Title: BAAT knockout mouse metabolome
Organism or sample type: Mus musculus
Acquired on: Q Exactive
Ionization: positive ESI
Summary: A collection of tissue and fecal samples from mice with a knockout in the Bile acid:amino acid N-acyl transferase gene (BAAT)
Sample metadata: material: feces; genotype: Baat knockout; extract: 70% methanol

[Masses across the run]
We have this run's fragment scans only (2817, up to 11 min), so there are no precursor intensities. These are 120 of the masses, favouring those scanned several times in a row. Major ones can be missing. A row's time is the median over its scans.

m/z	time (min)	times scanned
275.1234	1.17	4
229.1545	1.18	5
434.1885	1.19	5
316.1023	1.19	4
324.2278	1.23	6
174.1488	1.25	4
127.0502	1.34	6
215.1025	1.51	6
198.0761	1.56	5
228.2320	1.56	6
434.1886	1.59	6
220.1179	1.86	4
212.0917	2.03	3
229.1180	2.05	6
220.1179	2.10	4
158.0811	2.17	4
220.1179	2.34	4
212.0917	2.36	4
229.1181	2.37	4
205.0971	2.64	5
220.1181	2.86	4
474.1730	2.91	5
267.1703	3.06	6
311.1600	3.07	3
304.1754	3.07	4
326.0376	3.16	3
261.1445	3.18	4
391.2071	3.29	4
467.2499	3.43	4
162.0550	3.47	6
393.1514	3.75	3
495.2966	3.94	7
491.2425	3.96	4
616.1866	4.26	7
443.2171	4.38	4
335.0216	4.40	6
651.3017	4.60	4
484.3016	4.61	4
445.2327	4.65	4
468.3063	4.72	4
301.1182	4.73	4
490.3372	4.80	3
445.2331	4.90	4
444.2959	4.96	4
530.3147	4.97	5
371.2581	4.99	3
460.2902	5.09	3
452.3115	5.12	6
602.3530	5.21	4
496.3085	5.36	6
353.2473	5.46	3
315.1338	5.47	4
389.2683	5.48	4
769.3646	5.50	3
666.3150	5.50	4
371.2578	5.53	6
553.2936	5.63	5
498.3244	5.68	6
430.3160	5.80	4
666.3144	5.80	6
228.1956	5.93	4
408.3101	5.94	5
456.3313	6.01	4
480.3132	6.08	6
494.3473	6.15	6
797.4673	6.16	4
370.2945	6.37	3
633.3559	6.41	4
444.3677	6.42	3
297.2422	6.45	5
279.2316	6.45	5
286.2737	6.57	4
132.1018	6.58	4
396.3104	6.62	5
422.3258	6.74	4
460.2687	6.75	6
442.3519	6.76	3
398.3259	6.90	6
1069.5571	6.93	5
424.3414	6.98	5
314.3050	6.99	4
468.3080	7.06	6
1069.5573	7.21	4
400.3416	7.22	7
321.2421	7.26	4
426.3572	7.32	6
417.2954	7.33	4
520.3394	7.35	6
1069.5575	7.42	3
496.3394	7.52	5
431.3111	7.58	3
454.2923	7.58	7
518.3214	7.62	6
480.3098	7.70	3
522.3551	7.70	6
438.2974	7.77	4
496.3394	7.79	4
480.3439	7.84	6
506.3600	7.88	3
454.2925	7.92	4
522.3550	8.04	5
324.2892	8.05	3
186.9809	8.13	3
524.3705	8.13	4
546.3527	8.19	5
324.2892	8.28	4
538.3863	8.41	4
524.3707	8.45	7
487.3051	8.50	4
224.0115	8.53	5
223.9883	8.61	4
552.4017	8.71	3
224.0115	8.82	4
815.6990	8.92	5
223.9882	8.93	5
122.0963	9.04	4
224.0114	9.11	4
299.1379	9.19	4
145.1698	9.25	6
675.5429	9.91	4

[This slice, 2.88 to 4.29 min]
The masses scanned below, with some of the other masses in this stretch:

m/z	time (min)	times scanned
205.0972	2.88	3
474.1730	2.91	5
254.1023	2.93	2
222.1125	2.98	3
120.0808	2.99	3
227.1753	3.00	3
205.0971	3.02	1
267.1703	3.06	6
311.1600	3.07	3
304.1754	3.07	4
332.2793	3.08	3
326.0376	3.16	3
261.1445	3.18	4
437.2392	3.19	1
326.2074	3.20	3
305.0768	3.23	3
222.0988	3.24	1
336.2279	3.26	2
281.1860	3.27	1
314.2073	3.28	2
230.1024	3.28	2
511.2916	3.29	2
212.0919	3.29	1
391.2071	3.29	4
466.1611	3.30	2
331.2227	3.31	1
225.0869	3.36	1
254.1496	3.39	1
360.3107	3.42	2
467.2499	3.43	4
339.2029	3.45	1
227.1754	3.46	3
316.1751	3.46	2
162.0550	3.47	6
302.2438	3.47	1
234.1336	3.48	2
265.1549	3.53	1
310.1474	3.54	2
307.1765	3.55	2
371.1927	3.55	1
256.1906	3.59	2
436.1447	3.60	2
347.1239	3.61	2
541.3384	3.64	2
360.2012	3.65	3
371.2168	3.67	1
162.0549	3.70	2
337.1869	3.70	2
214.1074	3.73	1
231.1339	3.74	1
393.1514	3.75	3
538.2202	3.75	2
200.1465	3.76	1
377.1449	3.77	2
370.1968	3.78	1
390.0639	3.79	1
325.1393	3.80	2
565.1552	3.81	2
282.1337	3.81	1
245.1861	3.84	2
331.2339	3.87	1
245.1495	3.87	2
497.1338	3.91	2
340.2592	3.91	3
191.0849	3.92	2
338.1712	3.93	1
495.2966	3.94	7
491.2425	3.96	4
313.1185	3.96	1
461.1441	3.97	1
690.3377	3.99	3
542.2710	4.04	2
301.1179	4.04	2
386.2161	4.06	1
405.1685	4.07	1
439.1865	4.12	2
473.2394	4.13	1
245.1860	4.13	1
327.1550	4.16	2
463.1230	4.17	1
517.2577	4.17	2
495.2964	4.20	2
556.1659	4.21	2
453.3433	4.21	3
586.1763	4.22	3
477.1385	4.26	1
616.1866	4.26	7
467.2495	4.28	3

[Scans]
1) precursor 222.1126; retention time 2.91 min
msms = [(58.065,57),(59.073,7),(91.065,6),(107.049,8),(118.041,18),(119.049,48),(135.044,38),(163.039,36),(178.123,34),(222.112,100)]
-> Ion formula C12H16NO3+; adduct and structure open. Confidence 1.00.
Peak formulas, by exact mass:
58.065 C3H8N+
107.049 C7H7O+
118.041 C8H6O+•
119.049 C8H7O+
135.044 C8H7O2+
163.039 C9H7O3+
178.123 C11H16NO+
222.112 precursor

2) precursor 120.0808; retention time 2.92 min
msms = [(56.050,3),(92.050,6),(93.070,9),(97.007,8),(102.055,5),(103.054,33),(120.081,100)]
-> Ion formula C8H10N+; adduct and structure open. Confidence 1.00. Likely class: Organonitrogen compounds.
Peak formulas, by exact mass:
56.050 C3H6N+
92.050 C6H6N+
93.070 C7H9+
103.054 C8H7+
120.081 precursor

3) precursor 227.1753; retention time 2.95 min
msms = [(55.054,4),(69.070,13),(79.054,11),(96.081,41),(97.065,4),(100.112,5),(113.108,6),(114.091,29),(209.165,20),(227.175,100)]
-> Ion formula C12H23N2O2+; adduct and structure open. Confidence 0.99.
Peak formulas, by exact mass:
55.054 C4H7+
69.070 C5H9+
79.054 C6H7+
96.081 C6H10N+
97.065 C6H9O+
100.112 C6H14N+
113.108 C6H13N2+
114.091 C6H12NO+
209.165 C12H21N2O+
227.175 precursor

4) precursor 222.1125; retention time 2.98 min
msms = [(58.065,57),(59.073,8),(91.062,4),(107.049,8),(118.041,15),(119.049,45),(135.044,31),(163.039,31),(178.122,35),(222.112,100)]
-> Ion formula C12H16NO3+; adduct and structure open. Confidence 1.00.
Peak formulas, by exact mass:
58.065 C3H8N+
107.049 C7H7O+
118.041 C8H6O+•
119.049 C8H7O+
135.044 C8H7O2+
163.039 C9H7O3+
178.122 C11H16NO+
222.112 precursor

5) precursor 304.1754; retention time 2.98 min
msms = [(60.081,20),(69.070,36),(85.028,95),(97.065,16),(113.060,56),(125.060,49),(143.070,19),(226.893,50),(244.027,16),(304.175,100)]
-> Lipid: CAR 7:1;O2 (C14H25NO6, [M+H]+). The places of the oxygens and of any double bond are not determined.
Peak formulas, by exact mass:
60.081 C3H10N+
69.070 C5H9+
85.028 C4H5O2+
97.065 C6H9O+
113.060 C6H9O2+
125.060 C7H9O2+
143.070 C7H11O3+
304.175 precursor

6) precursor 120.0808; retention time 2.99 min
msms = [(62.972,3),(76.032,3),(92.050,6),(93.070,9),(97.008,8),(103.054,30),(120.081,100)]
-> Ion formula C8H10N+; adduct and structure open. Confidence 1.00. Likely class: Organonitrogen compounds.
Peak formulas, by exact mass:
92.050 C6H6N+
93.070 C7H9+
103.054 C8H7+
120.081 precursor

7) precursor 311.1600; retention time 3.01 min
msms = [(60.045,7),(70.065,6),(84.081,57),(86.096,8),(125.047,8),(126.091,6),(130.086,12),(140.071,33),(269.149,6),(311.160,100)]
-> Likely formula C15H22N2O5 ([M+H]+, ion C15H23N2O5+). Confidence 0.88. Likely class: Carboxylic acids and derivatives.
Peak formulas, by exact mass:
60.045 C2H6NO+
70.065 C4H8N+
84.081 C5H10N+
86.096 C5H12N+
125.047 C6H7NO2+•
126.091 C7H12NO+
130.086 C6H12NO2+
140.071 C7H10NO2+
269.149 C13H21N2O4+
311.160 precursor

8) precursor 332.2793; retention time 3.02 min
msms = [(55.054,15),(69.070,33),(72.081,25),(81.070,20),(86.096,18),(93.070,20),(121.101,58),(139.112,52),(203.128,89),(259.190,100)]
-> Ion formula C18H38NO4+; adduct and structure open. Confidence 1.00. Likely class: Fatty Acyls.
Peak formulas, by exact mass:
55.054 C4H7+
69.070 C5H9+
81.070 C6H9+
93.070 C7H9+
121.101 C9H13+
139.112 C9H15O+
203.128 C10H19O4+
259.190 C14H27O4+

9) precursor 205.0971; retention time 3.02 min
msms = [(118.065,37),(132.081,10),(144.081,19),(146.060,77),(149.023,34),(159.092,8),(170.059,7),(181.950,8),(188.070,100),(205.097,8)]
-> Tryptophan, C11H12N2O2, [M+H]+, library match (level 2). SMILES NC(Cc1c[nH]c2ccccc12)C(=O)O The spectrum does not separate it from O=C(O)CNCc1c[nH]c2ccccc12. Class: Organoheterocyclic compounds > Indoles and derivatives.
Peak formulas, by exact mass:
118.065 C8H8N+
132.081 C9H10N+
144.081 C10H10N+
146.060 C9H8NO+
159.092 C10H11N2+
170.059 C11H8NO+
188.070 C11H10NO2+
205.097 precursor

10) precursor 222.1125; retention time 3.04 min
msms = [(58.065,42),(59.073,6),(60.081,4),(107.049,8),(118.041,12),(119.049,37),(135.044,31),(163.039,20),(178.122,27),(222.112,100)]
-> Ion formula C12H16NO3+; adduct and structure open. Confidence 1.00.
Peak formulas, by exact mass:
58.065 C3H8N+
60.081 C3H10N+
107.049 C7H7O+
118.041 C8H6O+•
119.049 C8H7O+
135.044 C8H7O2+
163.039 C9H7O3+
178.122 C11H16NO+
222.112 precursor

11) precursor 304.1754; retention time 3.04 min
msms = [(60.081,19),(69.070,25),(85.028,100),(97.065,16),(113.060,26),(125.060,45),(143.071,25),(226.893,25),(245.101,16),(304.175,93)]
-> acylcarnitine; CAR 7:1;O2; C14H25NO6; [M+H]+. Only the carbons, unsaturation and extra oxygens of the chain are known.
Peak formulas, by exact mass:
60.081 C3H10N+
69.070 C5H9+
85.028 C4H5O2+
97.065 C6H9O+
113.060 C6H9O2+
125.060 C7H9O2+
143.071 C7H11O3+
245.101 C11H17O6+
304.175 precursor

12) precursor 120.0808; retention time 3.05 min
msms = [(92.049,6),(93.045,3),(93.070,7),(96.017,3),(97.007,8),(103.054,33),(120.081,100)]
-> Ion formula C8H10N+; adduct and structure open. Confidence 1.00. Likely class: Organonitrogen compounds.
Peak formulas, by exact mass:
92.049 C6H6N+
93.070 C7H9+
103.054 C8H7+
120.081 precursor

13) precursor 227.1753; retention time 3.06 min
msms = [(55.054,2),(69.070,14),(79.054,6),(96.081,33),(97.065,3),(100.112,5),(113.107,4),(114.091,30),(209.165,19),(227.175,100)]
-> Ion formula C12H23N2O2+; adduct and structure open. Confidence 0.99.
Peak formulas, by exact mass:
55.054 C4H7+
69.070 C5H9+
79.054 C6H7+
96.081 C6H10N+
97.065 C6H9O+
100.112 C6H14N+
113.107 C6H13N2+
114.091 C6H12NO+
209.165 C12H21N2O+
227.175 precursor

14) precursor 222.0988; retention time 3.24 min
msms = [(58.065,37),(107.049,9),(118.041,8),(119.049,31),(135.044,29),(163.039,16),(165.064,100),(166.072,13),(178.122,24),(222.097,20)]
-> Ion formula probably C9H12N5O2+. Confidence 0.69. Likely class: Pteridines and derivatives.
Peak formulas, by exact mass:
58.065 C3H8N+
165.064 C6H7N5O+•
166.072 C6H8N5O+
222.097 precursor

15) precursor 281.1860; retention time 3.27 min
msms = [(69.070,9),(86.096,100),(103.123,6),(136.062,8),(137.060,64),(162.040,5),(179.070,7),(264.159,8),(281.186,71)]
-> Likely formula C15H24N2O3 ([M+H]+, ion C15H25N2O3+). Confidence 0.96. Likely class: Phenols.
Peak formulas, by exact mass:
69.070 C5H9+
86.096 C5H12N+
103.123 C5H15N2+
137.060 C8H9O2+
179.070 C10H11O3+
264.159 C15H22NO3+
281.186 precursor
Chance of each structure for C15H24N2O3 [M+H]+:
0.19 COc1cc(CCC(=O)NCCCCCN)ccc1O (in silico)
0.81 other

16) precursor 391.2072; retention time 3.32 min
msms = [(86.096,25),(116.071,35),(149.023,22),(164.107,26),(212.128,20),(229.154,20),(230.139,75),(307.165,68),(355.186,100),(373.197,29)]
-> Likely formula C17H30N2O8 ([M+H]+, ion C17H31N2O8+). Confidence 0.97. Likely class: Carboxylic acids and derivatives.
Peak formulas, by exact mass:
86.096 C5H12N+
116.071 C5H10NO2+
149.023 C8H5O3+
164.107 C10H14NO+
212.128 C11H18NO3+
229.154 C11H21N2O3+
230.139 C11H20NO4+
307.165 C16H23N2O4+
355.186 C17H27N2O6+
373.197 C17H29N2O7+
Chance of each structure for C17H30N2O8 [M+H]+:
0.15 CC(C)CC(NCC(=O)C(O)C(O)C(O)CO)C(=O)N1CCCC1C(=O)O (in silico)
0.85 other

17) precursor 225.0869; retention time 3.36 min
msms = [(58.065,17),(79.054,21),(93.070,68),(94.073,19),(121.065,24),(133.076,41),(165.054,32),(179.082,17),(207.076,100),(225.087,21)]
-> Likely formula C10H12N2O4 ([M+H]+, ion C10H13N2O4+). Confidence 0.71.
Peak formulas, by exact mass:
58.065 C3H8N+
79.054 C6H7+
93.070 C7H9+
121.065 C8H9O+
133.076 C8H9N2+
165.054 C9H9O3+
179.082 C9H11N2O2+
207.076 C10H11N2O3+
225.087 precursor

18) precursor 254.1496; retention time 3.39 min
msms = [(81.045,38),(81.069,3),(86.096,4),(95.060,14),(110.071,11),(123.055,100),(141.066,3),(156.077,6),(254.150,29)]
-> Likely formula C12H19N3O3 ([M+H]+, ion C12H20N3O3+). Confidence 0.98. Likely class: Carboxylic acids and derivatives.
Peak formulas, by exact mass:
81.045 C4H5N2+
95.060 C5H7N2+
110.071 C5H8N3+
123.055 C6H7N2O+
156.077 C6H10N3O2+
254.150 precursor

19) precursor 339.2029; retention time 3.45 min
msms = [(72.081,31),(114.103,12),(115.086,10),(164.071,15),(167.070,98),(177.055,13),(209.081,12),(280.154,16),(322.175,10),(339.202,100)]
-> Likely formula C16H26N4O4 ([M+H]+, ion C16H27N4O4+). Confidence 0.91.
Peak formulas, by exact mass:
72.081 C4H10N+
114.103 C5H12N3+
115.086 C5H11N2O+
164.071 C9H10NO2+
167.070 C9H11O3+
177.055 C10H9O3+
209.081 C11H13O4+
280.154 C15H22NO4+
322.175 C16H24N3O4+
339.202 precursor
Chance of each structure for C16H26N4O4 [M+H]+:
0.12 COc1cc(CCC(=O)NCCCCN=C(N)N)cc(OC)c1O (in silico)
0.88 other

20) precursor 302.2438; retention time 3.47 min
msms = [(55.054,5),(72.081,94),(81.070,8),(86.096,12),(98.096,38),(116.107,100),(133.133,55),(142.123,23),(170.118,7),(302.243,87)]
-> Likely formula C15H31N3O3 ([M+H]+, ion C15H32N3O3+). Confidence 0.85. Likely class: Carboxylic acids and derivatives.
Peak formulas, by exact mass:
55.054 C4H7+
72.081 C4H10N+
81.070 C6H9+
86.096 C5H12N+
98.096 C6H12N+
116.107 C6H14NO+
133.133 C6H17N2O+
142.123 C8H16NO+
170.118 C9H16NO2+
302.243 precursor

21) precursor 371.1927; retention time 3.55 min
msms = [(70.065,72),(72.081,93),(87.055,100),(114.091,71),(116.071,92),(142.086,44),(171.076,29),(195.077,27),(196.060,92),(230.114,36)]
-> Likely formula C16H26N4O6 ([M+H]+, ion C16H27N4O6+). Confidence 0.99.
Peak formulas, by exact mass:
70.065 C4H8N+
72.081 C4H10N+
87.055 C3H7N2O+
114.091 C6H12NO+
116.071 C5H10NO2+
142.086 C7H12NO2+
171.076 C7H11N2O3+
195.077 C9H11N2O3+
196.060 C9H10NO4+
230.114 C9H16N3O4+
Chance of each structure for C16H26N4O6 [M+H]+:
0.10 CC(=O)NC(C(=O)NC(CC(N)=O)C(=O)N1CCCC1C(=O)O)C(C)C (in silico)
0.90 other

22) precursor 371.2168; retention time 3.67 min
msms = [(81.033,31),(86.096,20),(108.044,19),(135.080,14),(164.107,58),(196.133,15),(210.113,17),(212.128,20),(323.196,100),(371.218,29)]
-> Ion formula probably C18H31N2O6+. Confidence 0.59.
Peak formulas, by exact mass:
81.033 C5H5O+
86.096 C5H12N+
108.044 C6H6NO+
135.080 C9H11O+
164.107 C10H14NO+
196.133 C11H18NO2+
210.113 C11H16NO3+
212.128 C11H18NO3+
323.196 C17H27N2O4+
371.218 precursor

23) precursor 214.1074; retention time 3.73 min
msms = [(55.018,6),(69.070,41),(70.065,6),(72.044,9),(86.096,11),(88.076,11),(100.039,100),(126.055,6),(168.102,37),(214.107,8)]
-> Ion formula C10H16NO4+; adduct and structure open. Confidence 1.00. Likely class: Carboxylic acids and derivatives.
Peak formulas, by exact mass:
55.018 C3H3O+
69.070 C5H9+
70.065 C4H8N+
72.044 C3H6NO+
86.096 C5H12N+
88.076 C4H10NO+
100.039 C4H6NO2+
126.055 C6H8NO2+
168.102 C9H14NO2+
214.107 precursor

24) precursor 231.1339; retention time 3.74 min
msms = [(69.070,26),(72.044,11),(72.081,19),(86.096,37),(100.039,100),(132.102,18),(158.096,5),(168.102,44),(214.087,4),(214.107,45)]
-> Ion formula C10H19N2O4+; adduct and structure open. Confidence 1.00. Likely class: Carboxylic acids and derivatives.
Peak formulas, by exact mass:
69.070 C5H9+
72.044 C3H6NO+
72.081 C4H10N+
86.096 C5H12N+
100.039 C4H6NO2+
132.102 C6H14NO2+
168.102 C9H14NO2+
214.107 C10H16NO4+

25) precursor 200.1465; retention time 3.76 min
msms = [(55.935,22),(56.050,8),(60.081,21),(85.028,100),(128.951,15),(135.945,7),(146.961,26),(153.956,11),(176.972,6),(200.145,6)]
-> Fragments with one fitting formula: 60.081 C3H10N+, 56.050 C3H6N+.

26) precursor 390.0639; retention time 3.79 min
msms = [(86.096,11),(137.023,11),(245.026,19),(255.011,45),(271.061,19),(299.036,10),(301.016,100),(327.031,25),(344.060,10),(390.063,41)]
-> Ion formula C18H16NO7S+; adduct and structure open. Confidence 0.99.
Peak formulas, by exact mass:
137.023 C7H5O3+
245.026 C13H9O3S+
271.061 C15H11O5+
299.036 C16H11O4S+
301.016 C15H9O5S+
327.031 C17H11O5S+
390.063 precursor

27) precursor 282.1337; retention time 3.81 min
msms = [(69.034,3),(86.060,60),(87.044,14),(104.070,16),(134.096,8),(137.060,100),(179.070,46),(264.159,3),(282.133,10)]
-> Ion formula C14H20NO5+; adduct and structure open. Confidence 1.00.
Peak formulas, by exact mass:
86.060 C4H8NO+
87.044 C4H7O2+
104.070 C4H10NO2+
134.096 C9H12N+
137.060 C8H9O2+
179.070 C10H11O3+
282.133 precursor

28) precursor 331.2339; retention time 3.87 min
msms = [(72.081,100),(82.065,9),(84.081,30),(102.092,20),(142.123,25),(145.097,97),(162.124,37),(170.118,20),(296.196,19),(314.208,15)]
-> Ion formula probably C15H31N4O4+. Confidence 0.88.
Peak formulas, by exact mass:
72.081 C4H10N+
82.065 C5H8N+
84.081 C5H10N+
102.092 C5H12NO+
142.123 C8H16NO+
145.097 C6H13N2O2+
162.124 C6H16N3O2+
170.118 C9H16NO2+
296.196 C15H26N3O3+
314.208 C15H28N3O4+

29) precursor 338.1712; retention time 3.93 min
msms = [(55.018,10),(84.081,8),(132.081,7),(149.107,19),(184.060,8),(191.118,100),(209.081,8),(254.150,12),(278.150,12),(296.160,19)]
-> Ion formula C16H24N3O5+; adduct and structure open. Confidence 0.94. Likely class: Carboxylic acids and derivatives.
Peak formulas, by exact mass:
55.018 C3H3O+
84.081 C5H10N+
132.081 C9H10N+
149.107 C9H13N2+
184.060 C8H10NO4+
191.118 C11H15N2O+
209.081 C11H13O4+
254.150 C12H20N3O3+
278.150 C14H20N3O3+
296.160 C14H22N3O4+

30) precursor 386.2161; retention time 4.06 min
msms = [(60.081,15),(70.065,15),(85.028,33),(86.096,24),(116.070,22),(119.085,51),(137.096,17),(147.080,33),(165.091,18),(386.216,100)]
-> Fragments with one fitting formula: 165.091 C10H13O2+, 137.096 C9H13O+, 119.085 C9H11+, 116.070 C5H10NO2+, 86.096 C5H12N+, 85.028 C4H5O2+, 70.065 C4H8N+, 60.081 C3H10N+. Tentative formulas, best first: C19H32NO7+ 0.39.

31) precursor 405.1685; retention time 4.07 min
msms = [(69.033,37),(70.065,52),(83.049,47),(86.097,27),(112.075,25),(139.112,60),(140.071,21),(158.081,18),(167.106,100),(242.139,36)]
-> Ion formula probably C17H29N2O7S+. Another ion of the same compound would help confirm this. Confidence 0.86.
Peak formulas, by exact mass:
69.033 C4H5O+
70.065 C4H8N+
83.049 C5H7O+
86.097 C5H12N+
112.075 C6H10NO+
139.112 C9H15O+
140.071 C7H10NO2+
158.081 C7H12NO3+
167.106 C10H15O2+
242.139 C12H20NO4+

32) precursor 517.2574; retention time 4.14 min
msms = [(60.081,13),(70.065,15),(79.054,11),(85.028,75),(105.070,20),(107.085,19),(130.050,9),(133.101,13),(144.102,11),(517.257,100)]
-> Tentative formulas, best first: C24H41N2O8S+ 0.67. Under C24H41N2O8S+: fragments: 144.102 C7H14NO2+, 133.101 C10H13+, 130.050 C5H8NO3+, 107.085 C8H11+, 105.070 C8H9+, 85.028 C4H5O2+, 79.054 C6H7+, 70.065 C4H8N+, 60.081 C3H10N+.

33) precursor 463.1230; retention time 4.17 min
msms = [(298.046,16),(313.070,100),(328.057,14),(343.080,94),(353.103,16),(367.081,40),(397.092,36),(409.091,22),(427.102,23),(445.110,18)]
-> Losses from the precursor: 2 H2O to 427.102, 3 H2O to 409.091.

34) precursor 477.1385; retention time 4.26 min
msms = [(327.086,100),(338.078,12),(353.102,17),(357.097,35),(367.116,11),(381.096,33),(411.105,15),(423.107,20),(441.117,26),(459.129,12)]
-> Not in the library, but it fragments like Isoscoparin (COc1cc(-c2cc(=O)c3c(O)c(C4OC(CO)C(O)C(O)C4O)c(O)cc3o2)ccc1O) offset by +14.0157 = +CH2. 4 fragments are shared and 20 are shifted. Formula C23H24O11, [M+H]+. Reads as one more CH2 (methylated form or homolog). The formula is firmer than the structure.
Peak formulas, by exact mass:
327.086 C18H15O6+
338.078 C19H14O6+•
353.102 C20H17O6+
357.097 C19H17O7+
367.116 C21H19O6+
381.096 C21H17O7+
423.107 C23H19O8+
441.117 C23H21O9+
459.129 C23H23O10+

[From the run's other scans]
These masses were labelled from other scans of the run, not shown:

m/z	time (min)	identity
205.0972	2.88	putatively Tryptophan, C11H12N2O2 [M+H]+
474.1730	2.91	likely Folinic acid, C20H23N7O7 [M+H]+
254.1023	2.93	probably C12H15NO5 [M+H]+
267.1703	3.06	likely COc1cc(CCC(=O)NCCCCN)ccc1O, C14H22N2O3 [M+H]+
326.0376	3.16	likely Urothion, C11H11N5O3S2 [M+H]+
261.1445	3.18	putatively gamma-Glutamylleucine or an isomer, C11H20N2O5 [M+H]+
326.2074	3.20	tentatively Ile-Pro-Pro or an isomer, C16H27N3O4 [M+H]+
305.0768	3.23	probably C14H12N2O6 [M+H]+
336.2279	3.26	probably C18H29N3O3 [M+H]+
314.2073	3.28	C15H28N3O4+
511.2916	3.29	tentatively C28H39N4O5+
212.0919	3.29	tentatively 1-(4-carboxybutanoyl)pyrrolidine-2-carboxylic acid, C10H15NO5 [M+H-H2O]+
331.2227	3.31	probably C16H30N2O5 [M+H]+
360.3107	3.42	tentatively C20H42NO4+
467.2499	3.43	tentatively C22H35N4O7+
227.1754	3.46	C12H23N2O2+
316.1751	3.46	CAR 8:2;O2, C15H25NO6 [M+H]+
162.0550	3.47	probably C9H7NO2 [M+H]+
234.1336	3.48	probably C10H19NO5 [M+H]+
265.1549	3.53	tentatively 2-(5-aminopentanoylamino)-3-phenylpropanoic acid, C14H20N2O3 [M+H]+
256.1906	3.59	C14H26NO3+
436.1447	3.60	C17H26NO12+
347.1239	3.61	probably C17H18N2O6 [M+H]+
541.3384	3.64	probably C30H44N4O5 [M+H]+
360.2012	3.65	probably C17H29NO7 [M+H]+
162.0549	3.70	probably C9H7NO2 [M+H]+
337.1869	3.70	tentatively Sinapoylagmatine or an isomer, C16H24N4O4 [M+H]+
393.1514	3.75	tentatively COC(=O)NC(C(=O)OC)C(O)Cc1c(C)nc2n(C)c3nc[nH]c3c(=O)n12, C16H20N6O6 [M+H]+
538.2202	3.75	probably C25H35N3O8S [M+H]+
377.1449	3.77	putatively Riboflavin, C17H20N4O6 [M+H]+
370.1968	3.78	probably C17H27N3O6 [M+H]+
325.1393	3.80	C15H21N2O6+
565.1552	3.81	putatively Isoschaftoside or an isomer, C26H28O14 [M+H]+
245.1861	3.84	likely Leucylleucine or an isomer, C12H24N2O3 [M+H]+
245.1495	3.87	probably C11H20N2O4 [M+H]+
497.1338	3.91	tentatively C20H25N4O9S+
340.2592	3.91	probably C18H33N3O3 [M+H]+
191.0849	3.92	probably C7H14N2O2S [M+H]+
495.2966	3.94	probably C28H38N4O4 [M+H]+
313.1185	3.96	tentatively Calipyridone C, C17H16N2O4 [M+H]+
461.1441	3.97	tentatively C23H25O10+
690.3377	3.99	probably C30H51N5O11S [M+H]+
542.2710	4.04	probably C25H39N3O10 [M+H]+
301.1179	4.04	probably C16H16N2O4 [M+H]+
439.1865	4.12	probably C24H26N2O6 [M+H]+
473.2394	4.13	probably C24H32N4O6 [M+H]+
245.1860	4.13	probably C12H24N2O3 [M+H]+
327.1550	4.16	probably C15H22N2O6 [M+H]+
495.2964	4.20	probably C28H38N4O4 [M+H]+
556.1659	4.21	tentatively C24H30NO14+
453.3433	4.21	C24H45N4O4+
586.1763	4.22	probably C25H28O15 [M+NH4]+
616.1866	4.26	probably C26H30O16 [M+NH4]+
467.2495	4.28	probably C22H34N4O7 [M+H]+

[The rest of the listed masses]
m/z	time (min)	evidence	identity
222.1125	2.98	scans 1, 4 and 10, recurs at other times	C12H16NO3+ (perhaps background, or a peak's tail)
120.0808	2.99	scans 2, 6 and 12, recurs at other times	C8H10N+ (perhaps background, or a peak's tail)
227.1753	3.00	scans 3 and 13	C12H23N2O2+
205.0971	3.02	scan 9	putatively Tryptophan or an isomer, C11H12N2O2 [M+H]+
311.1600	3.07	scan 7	probably C15H22N2O5 [M+H]+
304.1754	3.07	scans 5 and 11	CAR 7:1;O2, C14H25NO6 [M+H]+
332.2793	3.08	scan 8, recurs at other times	C18H38NO4+ (perhaps background, or a peak's tail)
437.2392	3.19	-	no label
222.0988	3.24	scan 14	tentatively C9H12N5O2+
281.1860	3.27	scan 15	probably C15H24N2O3 [M+H]+
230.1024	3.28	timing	probably [M+H]+ of the molecule that gives 212.0919 (C10H15NO5)
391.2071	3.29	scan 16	probably C17H30N2O8 [M+H]+
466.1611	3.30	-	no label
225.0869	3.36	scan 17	probably C10H12N2O4 [M+H]+
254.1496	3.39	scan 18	probably C12H19N3O3 [M+H]+
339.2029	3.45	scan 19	probably C16H26N4O4 [M+H]+
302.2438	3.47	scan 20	probably C15H31N3O3 [M+H]+
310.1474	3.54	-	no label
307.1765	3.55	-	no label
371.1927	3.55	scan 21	probably C16H26N4O6 [M+H]+
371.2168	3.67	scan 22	tentatively C18H31N2O6+
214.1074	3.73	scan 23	C10H16NO4+
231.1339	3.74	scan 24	C10H19N2O4+
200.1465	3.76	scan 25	no label
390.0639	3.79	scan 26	C18H16NO7S+
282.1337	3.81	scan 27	C14H20NO5+
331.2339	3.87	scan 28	tentatively C15H31N4O4+
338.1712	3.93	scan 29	C16H24N3O5+
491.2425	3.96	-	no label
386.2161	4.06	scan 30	no label
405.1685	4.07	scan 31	tentatively C17H29N2O7S+
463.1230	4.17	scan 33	no label
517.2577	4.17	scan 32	no label
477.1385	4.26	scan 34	probably C23H24O11 [M+H]+

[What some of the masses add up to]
- At 3.29 min, 2 masses probably come from one molecule, tentatively 1-(4-carboxybutanoyl)pyrrolidine-2-carboxylic acid (C10H15NO5): 212.0919 [M+H-H2O]+ and 230.1024 [M+H]+.